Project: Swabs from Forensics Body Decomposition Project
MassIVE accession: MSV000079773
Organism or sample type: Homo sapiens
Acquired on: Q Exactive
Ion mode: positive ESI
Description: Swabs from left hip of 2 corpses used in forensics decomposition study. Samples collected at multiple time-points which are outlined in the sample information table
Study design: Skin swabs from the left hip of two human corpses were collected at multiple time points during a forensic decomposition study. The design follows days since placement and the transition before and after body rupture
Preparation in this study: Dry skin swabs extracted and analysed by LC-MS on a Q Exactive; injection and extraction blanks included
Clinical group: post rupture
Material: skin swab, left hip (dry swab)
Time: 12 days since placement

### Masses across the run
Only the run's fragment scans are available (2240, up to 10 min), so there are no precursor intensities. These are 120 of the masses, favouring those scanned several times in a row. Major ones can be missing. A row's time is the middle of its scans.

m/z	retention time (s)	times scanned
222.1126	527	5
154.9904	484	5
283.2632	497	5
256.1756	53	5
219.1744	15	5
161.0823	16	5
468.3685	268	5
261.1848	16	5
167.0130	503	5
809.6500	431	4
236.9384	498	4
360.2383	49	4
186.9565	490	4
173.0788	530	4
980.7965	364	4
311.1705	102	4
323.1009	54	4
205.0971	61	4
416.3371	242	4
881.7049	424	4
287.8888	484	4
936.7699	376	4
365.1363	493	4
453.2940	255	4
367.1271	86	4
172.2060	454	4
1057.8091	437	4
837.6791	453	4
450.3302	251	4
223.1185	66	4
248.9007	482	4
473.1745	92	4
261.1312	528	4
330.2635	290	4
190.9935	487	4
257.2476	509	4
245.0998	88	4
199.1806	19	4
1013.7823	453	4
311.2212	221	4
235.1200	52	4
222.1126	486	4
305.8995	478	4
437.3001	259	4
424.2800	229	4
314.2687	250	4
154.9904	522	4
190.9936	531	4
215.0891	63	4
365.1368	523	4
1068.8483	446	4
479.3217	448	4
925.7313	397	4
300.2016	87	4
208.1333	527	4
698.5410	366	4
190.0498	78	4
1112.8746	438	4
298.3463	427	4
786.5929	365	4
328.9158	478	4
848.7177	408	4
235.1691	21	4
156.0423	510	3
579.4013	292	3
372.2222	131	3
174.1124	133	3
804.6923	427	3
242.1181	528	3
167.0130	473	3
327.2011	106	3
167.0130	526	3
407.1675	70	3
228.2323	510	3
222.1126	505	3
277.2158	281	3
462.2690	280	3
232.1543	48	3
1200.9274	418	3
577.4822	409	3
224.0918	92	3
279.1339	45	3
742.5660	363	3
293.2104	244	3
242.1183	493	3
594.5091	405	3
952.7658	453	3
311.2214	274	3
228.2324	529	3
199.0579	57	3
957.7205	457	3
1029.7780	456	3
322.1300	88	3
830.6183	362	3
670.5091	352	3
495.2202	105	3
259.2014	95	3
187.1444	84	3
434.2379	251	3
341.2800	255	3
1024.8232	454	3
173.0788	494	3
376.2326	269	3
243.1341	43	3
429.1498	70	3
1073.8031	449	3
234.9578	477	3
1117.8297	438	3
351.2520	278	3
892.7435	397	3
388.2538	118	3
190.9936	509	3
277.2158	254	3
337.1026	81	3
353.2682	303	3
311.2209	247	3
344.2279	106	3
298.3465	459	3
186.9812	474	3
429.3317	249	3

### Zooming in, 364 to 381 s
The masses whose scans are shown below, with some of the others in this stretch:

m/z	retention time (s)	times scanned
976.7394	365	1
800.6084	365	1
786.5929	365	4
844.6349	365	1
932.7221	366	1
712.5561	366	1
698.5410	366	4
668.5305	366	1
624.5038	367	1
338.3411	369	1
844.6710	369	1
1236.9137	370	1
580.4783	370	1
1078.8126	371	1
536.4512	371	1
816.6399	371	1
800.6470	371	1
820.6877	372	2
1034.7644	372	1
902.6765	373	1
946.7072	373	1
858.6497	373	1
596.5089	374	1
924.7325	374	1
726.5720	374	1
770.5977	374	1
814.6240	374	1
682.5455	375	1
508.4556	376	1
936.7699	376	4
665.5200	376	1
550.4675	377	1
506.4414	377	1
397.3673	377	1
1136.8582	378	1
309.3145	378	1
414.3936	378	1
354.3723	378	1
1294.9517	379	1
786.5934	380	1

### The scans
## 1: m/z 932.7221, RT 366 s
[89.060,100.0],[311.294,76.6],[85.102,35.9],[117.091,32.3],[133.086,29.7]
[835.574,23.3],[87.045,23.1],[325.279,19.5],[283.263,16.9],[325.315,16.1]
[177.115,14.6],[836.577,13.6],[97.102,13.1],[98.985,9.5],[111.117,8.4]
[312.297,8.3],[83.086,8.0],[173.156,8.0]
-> Best ion formula, uncertain: C48H102NO15+. A better scan would help confirm this. Estimated probability 0.70.
Peak assignments: 83.086 = C6H11+; 85.102 = C6H13+; 87.045 = C4H7O2+; 89.060 = C4H9O2+; 97.102 = C7H13+; 111.117 = C8H15+; 117.091 = C6H13O2+; 177.115 = C11H15NO+•; 283.263 = C18H35O2+; 311.294 = C20H39O2+; 325.279 = C23H35N+•

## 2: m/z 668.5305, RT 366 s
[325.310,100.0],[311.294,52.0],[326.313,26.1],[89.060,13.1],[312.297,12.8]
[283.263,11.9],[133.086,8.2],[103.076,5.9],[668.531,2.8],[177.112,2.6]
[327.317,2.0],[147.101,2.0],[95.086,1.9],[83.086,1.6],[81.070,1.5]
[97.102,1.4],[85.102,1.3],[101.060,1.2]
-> Formula candidates: C35H74NO10+, score 0.21. By mass alone: 89.060 C4H9O2+.

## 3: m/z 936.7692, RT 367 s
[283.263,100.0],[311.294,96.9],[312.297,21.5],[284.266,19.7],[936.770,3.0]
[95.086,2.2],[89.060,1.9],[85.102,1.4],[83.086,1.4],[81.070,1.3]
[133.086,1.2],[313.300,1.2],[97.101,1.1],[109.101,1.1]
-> [M+NH4]+ of C52H102O12; probably CCCCCCCCCCCCCCCCCC(=O)OCCOCCOCCOCCOCCOCCOCCOCCOCCOC(=O)CCCCCCCCCCCCCCC or a near isomer. Estimated probability 0.75. Likely class: Glycerolipids.
Peak assignments: 283.263 = C18H35O2+; 311.294 = C20H39O2+; 936.770 = C52H106NO12+ precursor

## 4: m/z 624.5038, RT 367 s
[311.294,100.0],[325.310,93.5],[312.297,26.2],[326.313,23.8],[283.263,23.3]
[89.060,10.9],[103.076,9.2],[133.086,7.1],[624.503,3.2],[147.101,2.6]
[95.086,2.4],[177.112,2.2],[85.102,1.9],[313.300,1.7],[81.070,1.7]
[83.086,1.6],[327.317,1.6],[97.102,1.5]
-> Likely formula C33H66O9 ([M+NH4]+, ion C33H70NO9+). Estimated probability 0.87.
Peak assignments: 103.076 = C5H11O2+; 283.263 = C18H35O2+; 311.294 = C20H39O2+; 325.310 = C21H41O2+; 624.503 = C33H70NO9+ precursor

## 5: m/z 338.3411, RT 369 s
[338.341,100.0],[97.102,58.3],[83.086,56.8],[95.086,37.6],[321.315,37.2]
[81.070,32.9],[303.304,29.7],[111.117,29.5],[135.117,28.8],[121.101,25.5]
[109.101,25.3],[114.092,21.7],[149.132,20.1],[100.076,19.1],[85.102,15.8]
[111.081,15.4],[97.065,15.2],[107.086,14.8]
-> Likely formula C22H43NO ([M+H]+, ion C22H44NO+). Estimated probability 0.98. Likely class: Fatty Acyls.
Peak assignments: 81.070 = C6H9+; 83.086 = C6H11+; 85.102 = C6H13+; 95.086 = C7H11+; 97.065 = C6H9O+; 97.102 = C7H13+; 100.076 = C5H10NO+; 107.086 = C8H11+; 109.101 = C8H13+; 111.081 = C7H11O+; 111.117 = C8H15+; 114.092 = C6H12NO+; 121.101 = C9H13+; 135.117 = C10H15+; 149.132 = C11H17+; 303.304 = C22H39+; 321.315 = C22H41O+; 338.341 = C22H44NO+ precursor

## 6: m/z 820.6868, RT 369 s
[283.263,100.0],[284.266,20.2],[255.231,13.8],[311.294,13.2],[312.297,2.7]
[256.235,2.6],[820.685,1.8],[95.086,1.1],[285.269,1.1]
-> [M+NH4]+ of C46H90O10; a weak lead is CCCCCCCCCCCCCCCC(=O)OCCOCCOCCOCCOCCOCCOCCOC(=O)CCCCCCCCCCCCCCC or something close to it. Estimated probability 0.54.
Peak assignments: 255.231 = C16H31O2+; 283.263 = C18H35O2+; 311.294 = C20H39O2+; 820.685 = C46H94NO10+ precursor

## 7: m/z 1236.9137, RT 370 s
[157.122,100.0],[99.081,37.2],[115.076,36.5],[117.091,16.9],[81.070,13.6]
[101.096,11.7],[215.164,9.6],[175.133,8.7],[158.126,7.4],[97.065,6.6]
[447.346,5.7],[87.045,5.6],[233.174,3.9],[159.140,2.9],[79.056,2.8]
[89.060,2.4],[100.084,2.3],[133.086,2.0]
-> By mass alone: 101.096 C6H13O+, 97.065 C6H9O+, 87.045 C4H7O2+, 81.070 C6H9+.

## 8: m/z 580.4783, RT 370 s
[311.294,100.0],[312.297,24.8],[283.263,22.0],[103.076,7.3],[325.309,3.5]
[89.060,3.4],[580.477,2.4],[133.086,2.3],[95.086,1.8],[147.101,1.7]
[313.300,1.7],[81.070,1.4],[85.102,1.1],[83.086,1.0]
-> [M+NH4]+ of C31H62O8; probably CCCCCCCCCCCCCCCCCC(=O)OCCOCCOCCOCCOCCOCCOC or a near isomer. Estimated probability 0.70. Likely class: Fatty Acyls.
Peak assignments: 103.076 = C5H11O2+; 283.263 = C18H35O2+; 311.294 = C20H39O2+; 580.477 = C31H66NO8+ precursor

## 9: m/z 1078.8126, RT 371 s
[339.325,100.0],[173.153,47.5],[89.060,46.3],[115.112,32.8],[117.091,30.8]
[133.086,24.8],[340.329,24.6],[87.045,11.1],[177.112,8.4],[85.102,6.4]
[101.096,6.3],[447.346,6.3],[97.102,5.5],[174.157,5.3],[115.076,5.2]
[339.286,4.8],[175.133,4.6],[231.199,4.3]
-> By mass alone: 97.102 C7H13+, 89.060 C4H9O2+, 87.045 C4H7O2+, 85.102 C6H13+.

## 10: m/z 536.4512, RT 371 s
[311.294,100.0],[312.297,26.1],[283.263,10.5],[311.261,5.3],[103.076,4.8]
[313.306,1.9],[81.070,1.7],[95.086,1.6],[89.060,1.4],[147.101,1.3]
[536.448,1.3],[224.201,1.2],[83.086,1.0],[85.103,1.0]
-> The ion is C29H62NO7+. Much of the strong signal is not assigned to this ion.

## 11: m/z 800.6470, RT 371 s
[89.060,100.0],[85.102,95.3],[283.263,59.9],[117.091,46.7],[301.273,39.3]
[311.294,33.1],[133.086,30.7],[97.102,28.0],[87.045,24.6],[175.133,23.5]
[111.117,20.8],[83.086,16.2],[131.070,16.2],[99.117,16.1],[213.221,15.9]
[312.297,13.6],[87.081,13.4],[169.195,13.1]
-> Likely formula C42H86O12 ([M+NH4]+, ion C42H90NO12+). Estimated probability 0.89.
Peak assignments: 83.086 = C6H11+; 85.102 = C6H13+; 87.045 = C4H7O2+; 87.081 = C5H11O+; 97.102 = C7H13+; 99.117 = C7H15+; 111.117 = C8H15+; 117.091 = C6H13O2+; 131.070 = C6H11O3+; 169.195 = C12H25+; 175.133 = C9H19O3+; 213.221 = C14H29O+; 283.263 = C18H35O2+; 301.273 = C18H37O3+; 311.294 = C20H39O2+
Chance of each structure for C42H86O12 [M+NH4]+: CCCCCCCCCCCCCCOCC(C)OCC(C)OCC(C)OCC(C)OCC(C)OCC(C)OCCOCCOCCOCCOCCO: 0.25; something else: 0.75

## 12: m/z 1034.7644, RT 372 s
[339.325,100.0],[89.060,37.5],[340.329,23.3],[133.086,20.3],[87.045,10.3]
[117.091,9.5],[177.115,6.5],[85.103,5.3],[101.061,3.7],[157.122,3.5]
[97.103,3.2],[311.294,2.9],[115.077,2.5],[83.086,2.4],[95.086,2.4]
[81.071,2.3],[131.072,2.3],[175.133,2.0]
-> By mass alone: 89.060 C4H9O2+, 87.045 C4H7O2+.

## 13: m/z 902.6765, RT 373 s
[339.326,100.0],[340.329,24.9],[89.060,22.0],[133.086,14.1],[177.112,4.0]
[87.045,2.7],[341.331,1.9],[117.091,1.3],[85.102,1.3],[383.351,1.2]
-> [M+NH4]+ of C46H92O15; a weak lead is CCCCCCCCCCCCCCCCCCCC(=O)OCCOCCOCCOCCOCCOCCOCCOCCOCCOCCOCCOCCOCCO or something close to it. Estimated probability 0.68.
Peak assignments: 89.060 = C4H9O2+; 339.326 = C22H43O2+

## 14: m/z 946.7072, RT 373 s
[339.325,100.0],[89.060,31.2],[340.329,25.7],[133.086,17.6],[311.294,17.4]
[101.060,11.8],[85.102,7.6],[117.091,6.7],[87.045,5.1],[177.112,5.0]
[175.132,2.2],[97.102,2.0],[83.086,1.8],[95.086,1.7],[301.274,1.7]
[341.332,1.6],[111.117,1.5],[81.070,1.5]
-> Best ion formula, uncertain: C48H100NO16+. Another ion of the same compound would help confirm this. Estimated probability 0.66.
Peak assignments: 85.102 = C6H13+; 87.045 = C4H7O2+; 89.060 = C4H9O2+; 101.060 = C5H9O2+; 117.091 = C6H13O2+; 177.112 = C8H17O4+; 311.294 = C20H39O2+; 339.325 = C22H43O2+

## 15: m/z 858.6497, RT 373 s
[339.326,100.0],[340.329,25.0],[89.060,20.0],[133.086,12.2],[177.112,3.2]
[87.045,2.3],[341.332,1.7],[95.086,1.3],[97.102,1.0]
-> Likely formula C44H88O14 ([M+NH4]+, ion C44H92NO14+). Estimated probability 0.88.
Peak assignments: 89.060 = C4H9O2+; 339.326 = C22H43O2+
Chance of each structure for C44H88O14 [M+NH4]+: CCCCCCCCCCCCCCCCCCCC(=O)OCCOCCOCCOCCOCCOCCOCCOCCOCCOCCOCCOCCO (in silico): 0.18; CCCCCCCCC=CCCCCCCCCOCCOCCOCCOCCOCCOCCOCCOCCOCCOCCOCCOCCOCCO (in silico): 0.03; something else: 0.79

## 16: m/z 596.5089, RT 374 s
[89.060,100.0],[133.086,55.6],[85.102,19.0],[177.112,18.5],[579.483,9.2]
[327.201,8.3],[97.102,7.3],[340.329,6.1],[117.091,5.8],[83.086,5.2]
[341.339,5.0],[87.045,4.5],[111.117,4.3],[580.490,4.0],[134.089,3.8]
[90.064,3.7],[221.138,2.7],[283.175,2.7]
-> [M+NH4]+ of C32H66O8; a weak lead is CCCCCCCCCCCCCCCCCCOCCOCCOCCOCCOCCOCCOCCO or something close to it. Estimated probability 0.65. Likely class: Organooxygen compounds.
Peak assignments: 83.086 = C6H11+; 85.102 = C6H13+; 87.045 = C4H7O2+; 97.102 = C7H13+; 111.117 = C8H15+; 117.091 = C6H13O2+; 327.201 = C14H31O8+; 579.483 = C32H67O8+

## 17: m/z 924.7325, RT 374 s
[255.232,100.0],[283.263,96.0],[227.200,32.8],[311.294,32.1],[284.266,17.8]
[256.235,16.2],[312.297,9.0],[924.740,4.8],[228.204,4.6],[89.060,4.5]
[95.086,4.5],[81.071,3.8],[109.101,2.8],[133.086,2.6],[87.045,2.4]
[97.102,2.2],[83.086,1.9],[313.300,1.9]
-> [M+NH4]+ of C50H98O13; a weak lead is CCCCCCCCCCCCCCCCCC(=O)OCCOCCOCCOCCOCCOCCOCCOCCOCCOCCOC(=O)CCCCCCCCCCC or something close to it. Estimated probability 0.66.
Peak assignments: 95.086 = C7H11+; 227.200 = C14H27O2+; 255.232 = C16H31O2+; 283.263 = C18H35O2+; 311.294 = C20H39O2+; 924.740 = C50H102NO13+ precursor

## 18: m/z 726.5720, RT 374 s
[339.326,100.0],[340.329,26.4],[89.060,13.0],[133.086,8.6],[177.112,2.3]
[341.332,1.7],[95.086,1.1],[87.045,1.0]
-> Likely formula C38H76O11 ([M+NH4]+, ion C38H80NO11+). Estimated probability 0.77.
Peak assignments: 339.326 = C22H43O2+
Chance of each structure for C38H76O11 [M+NH4]+: CCCCCCCCC=CCCCCCCCCOCCOCCOCCOCCOCCOCCOCCOCCOCCOCCO: 0.23; CCCCCCCCCCCCCCCCCCCC(=O)OCCOCCOCCOCCOCCOCCOCCOCCOCCO (in silico): 0.11; something else: 0.66

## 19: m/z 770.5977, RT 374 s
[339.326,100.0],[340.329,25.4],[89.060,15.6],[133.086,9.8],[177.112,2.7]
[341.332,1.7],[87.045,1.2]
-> Likely formula C40H80O12 ([M+NH4]+, ion C40H84NO12+). Estimated probability 0.85.
Peak assignments: 89.060 = C4H9O2+; 339.326 = C22H43O2+
Chance of each structure for C40H80O12 [M+NH4]+: CCCCCCCCCCCCCCCCCCCC(=O)OCCOCCOCCOCCOCCOCCOCCOCCOCCOCCO (in silico): 0.14; CCCCCCCCC=CCCCCCCCCOCCOCCOCCOCCOCCOCCOCCOCCOCCOCCOCCO (in silico): 0.03; something else: 0.83

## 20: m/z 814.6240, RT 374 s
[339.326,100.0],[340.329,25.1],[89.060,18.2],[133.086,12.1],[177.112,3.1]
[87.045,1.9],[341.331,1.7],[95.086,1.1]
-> Likely formula C42H84O13 ([M+NH4]+, ion C42H88NO13+). Estimated probability 0.84.
Peak assignments: 89.060 = C4H9O2+; 339.326 = C22H43O2+
Chance of each structure for C42H84O13 [M+NH4]+: CCCCCCCCCCCCCCCCCCCC(=O)OCCOCCOCCOCCOCCOCCOCCOCCOCCOCCOCCO (in silico): 0.19; something else: 0.81

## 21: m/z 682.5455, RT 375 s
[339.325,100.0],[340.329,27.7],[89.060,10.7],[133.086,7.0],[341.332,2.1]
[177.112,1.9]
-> Likely formula C36H72O10 ([M+NH4]+, ion C36H76NO10+). Estimated probability 0.87.
Peak assignments: 339.325 = C22H43O2+
Chance of each structure for C36H72O10 [M+NH4]+: CCCCCCCCCCCCCCCCCCCC(=O)OCCOCCOCCOCCOCCOCCOCCOCCO (in silico): 0.18; CCCCCCCCC=CCCCCCCCCOCCOCCOCCOCCOCCOCCOCCOCCOCCO: 0.05; something else: 0.77

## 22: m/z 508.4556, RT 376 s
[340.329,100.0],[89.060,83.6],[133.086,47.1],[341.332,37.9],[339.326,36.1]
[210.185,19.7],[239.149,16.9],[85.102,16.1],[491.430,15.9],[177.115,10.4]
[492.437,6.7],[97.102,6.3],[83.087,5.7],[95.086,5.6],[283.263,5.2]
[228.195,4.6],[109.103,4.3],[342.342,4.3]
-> The ion is C28H62NO6+. Estimated probability 0.99.
Peak assignments: 85.102 = C6H13+; 95.086 = C7H11+; 97.102 = C7H13+; 210.185 = C13H24NO+; 228.195 = C13H26NO2+; 239.149 = C10H23O6+; 491.430 = C28H59O6+

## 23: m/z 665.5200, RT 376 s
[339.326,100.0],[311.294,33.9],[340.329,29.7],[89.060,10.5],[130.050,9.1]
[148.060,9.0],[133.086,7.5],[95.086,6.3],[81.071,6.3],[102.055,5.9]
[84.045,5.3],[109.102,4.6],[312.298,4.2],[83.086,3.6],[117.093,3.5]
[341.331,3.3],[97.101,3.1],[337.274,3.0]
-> Comes out with scan 21, and together they fit one molecule, C36H72O10, as [M+NH4]+ there and [M+H]+ here. So this ion is probably C36H73O10+.
Peak assignments: 81.071 = C6H9+; 95.086 = C7H11+; 109.102 = C8H13+; 311.294 = C20H39O2+; 339.326 = C22H43O2+

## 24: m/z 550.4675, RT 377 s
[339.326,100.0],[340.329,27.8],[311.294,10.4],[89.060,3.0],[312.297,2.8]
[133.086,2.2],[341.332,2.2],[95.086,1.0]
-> Likely formula C30H60O7 ([M+NH4]+, ion C30H64NO7+). Much of the strong signal is not assigned to this ion.

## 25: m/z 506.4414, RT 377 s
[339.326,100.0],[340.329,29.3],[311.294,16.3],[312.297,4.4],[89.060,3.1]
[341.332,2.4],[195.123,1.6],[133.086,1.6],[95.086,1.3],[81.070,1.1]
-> Likely formula C28H56O6 ([M+NH4]+, ion C28H60NO6+). Much of the strong signal is not assigned to this ion.

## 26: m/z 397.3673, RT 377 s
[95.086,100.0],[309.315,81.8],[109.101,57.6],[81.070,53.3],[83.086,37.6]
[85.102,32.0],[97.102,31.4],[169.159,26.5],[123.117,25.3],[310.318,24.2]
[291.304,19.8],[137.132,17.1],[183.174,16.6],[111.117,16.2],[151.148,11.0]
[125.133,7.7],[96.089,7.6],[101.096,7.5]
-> Likely formula C25H48O3 ([M+H]+, ion C25H49O3+). Estimated probability 0.88.
Peak assignments: 81.070 = C6H9+; 83.086 = C6H11+; 85.102 = C6H13+; 95.086 = C7H11+; 97.102 = C7H13+; 101.096 = C6H13O+; 109.101 = C8H13+; 111.117 = C8H15+; 123.117 = C9H15+; 125.133 = C9H17+; 137.132 = C10H17+; 151.148 = C11H19+; 169.159 = C11H21O+; 183.174 = C12H23O+; 291.304 = C21H39+; 309.315 = C21H41O+

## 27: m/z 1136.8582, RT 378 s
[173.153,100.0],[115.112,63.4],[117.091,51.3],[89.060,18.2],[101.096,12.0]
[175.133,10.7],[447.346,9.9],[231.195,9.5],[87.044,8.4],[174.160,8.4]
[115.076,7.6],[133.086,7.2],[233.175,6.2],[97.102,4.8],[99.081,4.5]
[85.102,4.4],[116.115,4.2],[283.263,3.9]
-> By mass alone: 89.060 C4H9O2+, 87.044 C4H7O2+.

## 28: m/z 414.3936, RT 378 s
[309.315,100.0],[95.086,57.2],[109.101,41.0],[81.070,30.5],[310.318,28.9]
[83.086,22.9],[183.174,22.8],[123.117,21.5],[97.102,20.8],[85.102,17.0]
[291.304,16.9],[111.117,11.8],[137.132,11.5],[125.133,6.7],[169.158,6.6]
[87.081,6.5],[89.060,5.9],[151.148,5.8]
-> Appears at about the same time as scan 26, and the two masses fit one molecule, C25H48O3, as [M+H]+ there and [M+NH4]+ here. That would make the ion C25H52NO3+.
Peak assignments: 81.070 = C6H9+; 83.086 = C6H11+; 85.102 = C6H13+; 87.081 = C5H11O+; 95.086 = C7H11+; 97.102 = C7H13+; 109.101 = C8H13+; 111.117 = C8H15+; 123.117 = C9H15+; 125.133 = C9H17+; 137.132 = C10H17+; 151.148 = C11H19+; 169.158 = C11H21O+; 183.174 = C12H23O+; 309.315 = C21H41O+

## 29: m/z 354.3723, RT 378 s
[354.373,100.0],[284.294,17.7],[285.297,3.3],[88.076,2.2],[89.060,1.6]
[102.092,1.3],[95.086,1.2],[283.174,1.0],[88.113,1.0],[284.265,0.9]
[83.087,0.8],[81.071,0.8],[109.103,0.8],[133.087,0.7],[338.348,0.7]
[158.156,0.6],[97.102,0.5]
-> Likely formula C23H47NO ([M+H]+, ion C23H48NO+). Estimated probability 0.96. Likely class: Fatty Acyls.
Peak assignments: 88.076 = C4H10NO+; 95.086 = C7H11+; 102.092 = C5H12NO+; 284.294 = C18H38NO+; 354.373 = C23H48NO+ precursor
Chance of each structure for C23H47NO [M+H]+: amylamine-C18:0, CCCCCCCCCCCCCCCCCC(=O)NCCCCC: 0.11; N-(3-methylbutyl)octadecanamide, CCCCCCCCCCCCCCCCCC(=O)NCCC(C)C: 0.09; CCCCCCCCCCCCCCCCCC(=O)NCC(C)CC (in silico): 0.07; something else: 0.73

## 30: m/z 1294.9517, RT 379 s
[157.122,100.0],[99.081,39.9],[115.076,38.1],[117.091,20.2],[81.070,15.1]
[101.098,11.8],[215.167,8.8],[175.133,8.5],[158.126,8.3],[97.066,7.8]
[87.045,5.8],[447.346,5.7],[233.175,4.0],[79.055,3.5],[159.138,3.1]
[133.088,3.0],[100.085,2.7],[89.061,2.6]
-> By mass alone: 87.045 C4H7O2+, 81.070 C6H9+.

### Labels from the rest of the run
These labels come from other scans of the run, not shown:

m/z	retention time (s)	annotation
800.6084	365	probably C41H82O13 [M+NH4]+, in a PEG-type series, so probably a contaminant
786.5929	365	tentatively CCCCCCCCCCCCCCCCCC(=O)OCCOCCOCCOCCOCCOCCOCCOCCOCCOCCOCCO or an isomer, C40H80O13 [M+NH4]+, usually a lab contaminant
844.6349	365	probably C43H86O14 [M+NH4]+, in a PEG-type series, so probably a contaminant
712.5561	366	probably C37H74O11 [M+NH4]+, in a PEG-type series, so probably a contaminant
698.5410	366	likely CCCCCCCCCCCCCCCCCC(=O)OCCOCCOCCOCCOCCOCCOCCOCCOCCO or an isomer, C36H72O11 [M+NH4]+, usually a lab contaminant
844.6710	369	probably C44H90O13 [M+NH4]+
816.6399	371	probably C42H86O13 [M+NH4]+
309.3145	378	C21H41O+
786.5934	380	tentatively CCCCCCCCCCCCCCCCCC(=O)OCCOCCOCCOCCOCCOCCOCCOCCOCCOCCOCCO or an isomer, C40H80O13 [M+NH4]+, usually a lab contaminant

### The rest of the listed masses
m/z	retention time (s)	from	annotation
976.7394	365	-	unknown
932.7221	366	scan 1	tentatively C48H102NO15+
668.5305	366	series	probably an ethoxylated polymer, one of a series 44.026 Da apart in neutral mass
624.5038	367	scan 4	probably C33H66O9 [M+NH4]+, in a PEG-type series, so probably a contaminant
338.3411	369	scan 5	probably C22H43NO [M+H]+
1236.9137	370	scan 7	unknown
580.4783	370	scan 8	likely CCCCCCCCCCCCCCCCCC(=O)OCCOCCOCCOCCOCCOCCOC or an isomer, C31H62O8 [M+NH4]+, usually a lab contaminant
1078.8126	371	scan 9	unknown
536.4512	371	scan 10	probably C29H62NO7+ (the spectrum may be mixed), in a PEG-type series, so probably a contaminant
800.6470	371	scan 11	probably C42H86O12 [M+NH4]+
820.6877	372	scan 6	tentatively CCCCCCCCCCCCCCCC(=O)OCCOCCOCCOCCOCCOCCOCCOC(=O)CCCCCCCCCCCCCCC or an isomer, C46H90O10 [M+NH4]+, usually a lab contaminant
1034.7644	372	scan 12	unknown
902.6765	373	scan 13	tentatively CCCCCCCCCCCCCCCCCCCC(=O)OCCOCCOCCOCCOCCOCCOCCOCCOCCOCCOCCOCCOCCO or an isomer, C46H92O15 [M+NH4]+, usually a lab contaminant
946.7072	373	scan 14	tentatively C48H100NO16+
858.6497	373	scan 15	probably C44H88O14 [M+NH4]+
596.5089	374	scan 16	tentatively CCCCCCCCCCCCCCCCCCOCCOCCOCCOCCOCCOCCOCCO or an isomer, C32H66O8 [M+NH4]+, usually a lab contaminant
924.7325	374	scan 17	tentatively CCCCCCCCCCCCCCCCCC(=O)OCCOCCOCCOCCOCCOCCOCCOCCOCCOCCOC(=O)CCCCCCCCCCC or an isomer, C50H98O13 [M+NH4]+, usually a lab contaminant
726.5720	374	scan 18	probably C38H76O11 [M+NH4]+
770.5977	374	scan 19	probably C40H80O12 [M+NH4]+
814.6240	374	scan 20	probably C42H84O13 [M+NH4]+
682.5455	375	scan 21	probably C36H72O10 [M+NH4]+
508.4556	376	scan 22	C28H62NO6+
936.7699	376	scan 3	likely CCCCCCCCCCCCCCCCCC(=O)OCCOCCOCCOCCOCCOCCOCCOCCOCCOC(=O)CCCCCCCCCCCCCCC or an isomer, C52H102O12 [M+NH4]+, usually a lab contaminant
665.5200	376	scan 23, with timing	probably [M+H]+ of the molecule that gives 682.5455 (C36H72O10)
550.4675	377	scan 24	probably C30H60O7 [M+NH4]+ (the spectrum may be mixed)
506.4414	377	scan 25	probably C28H56O6 [M+NH4]+ (the spectrum may be mixed)
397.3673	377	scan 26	probably C25H48O3 [M+H]+
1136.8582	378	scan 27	unknown
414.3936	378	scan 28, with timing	probably [M+NH4]+ of the molecule that gives 397.3673 (C25H48O3)
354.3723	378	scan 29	probably C23H47NO [M+H]+
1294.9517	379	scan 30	unknown

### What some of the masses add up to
- At 375 s, 2 masses probably come from one molecule, C36H72O10: 682.5455 [M+NH4]+ and 665.5200 [M+H]+.
- At 377 s, 2 masses probably come from one molecule, C25H48O3: 397.3673 [M+H]+ and 414.3936 [M+NH4]+.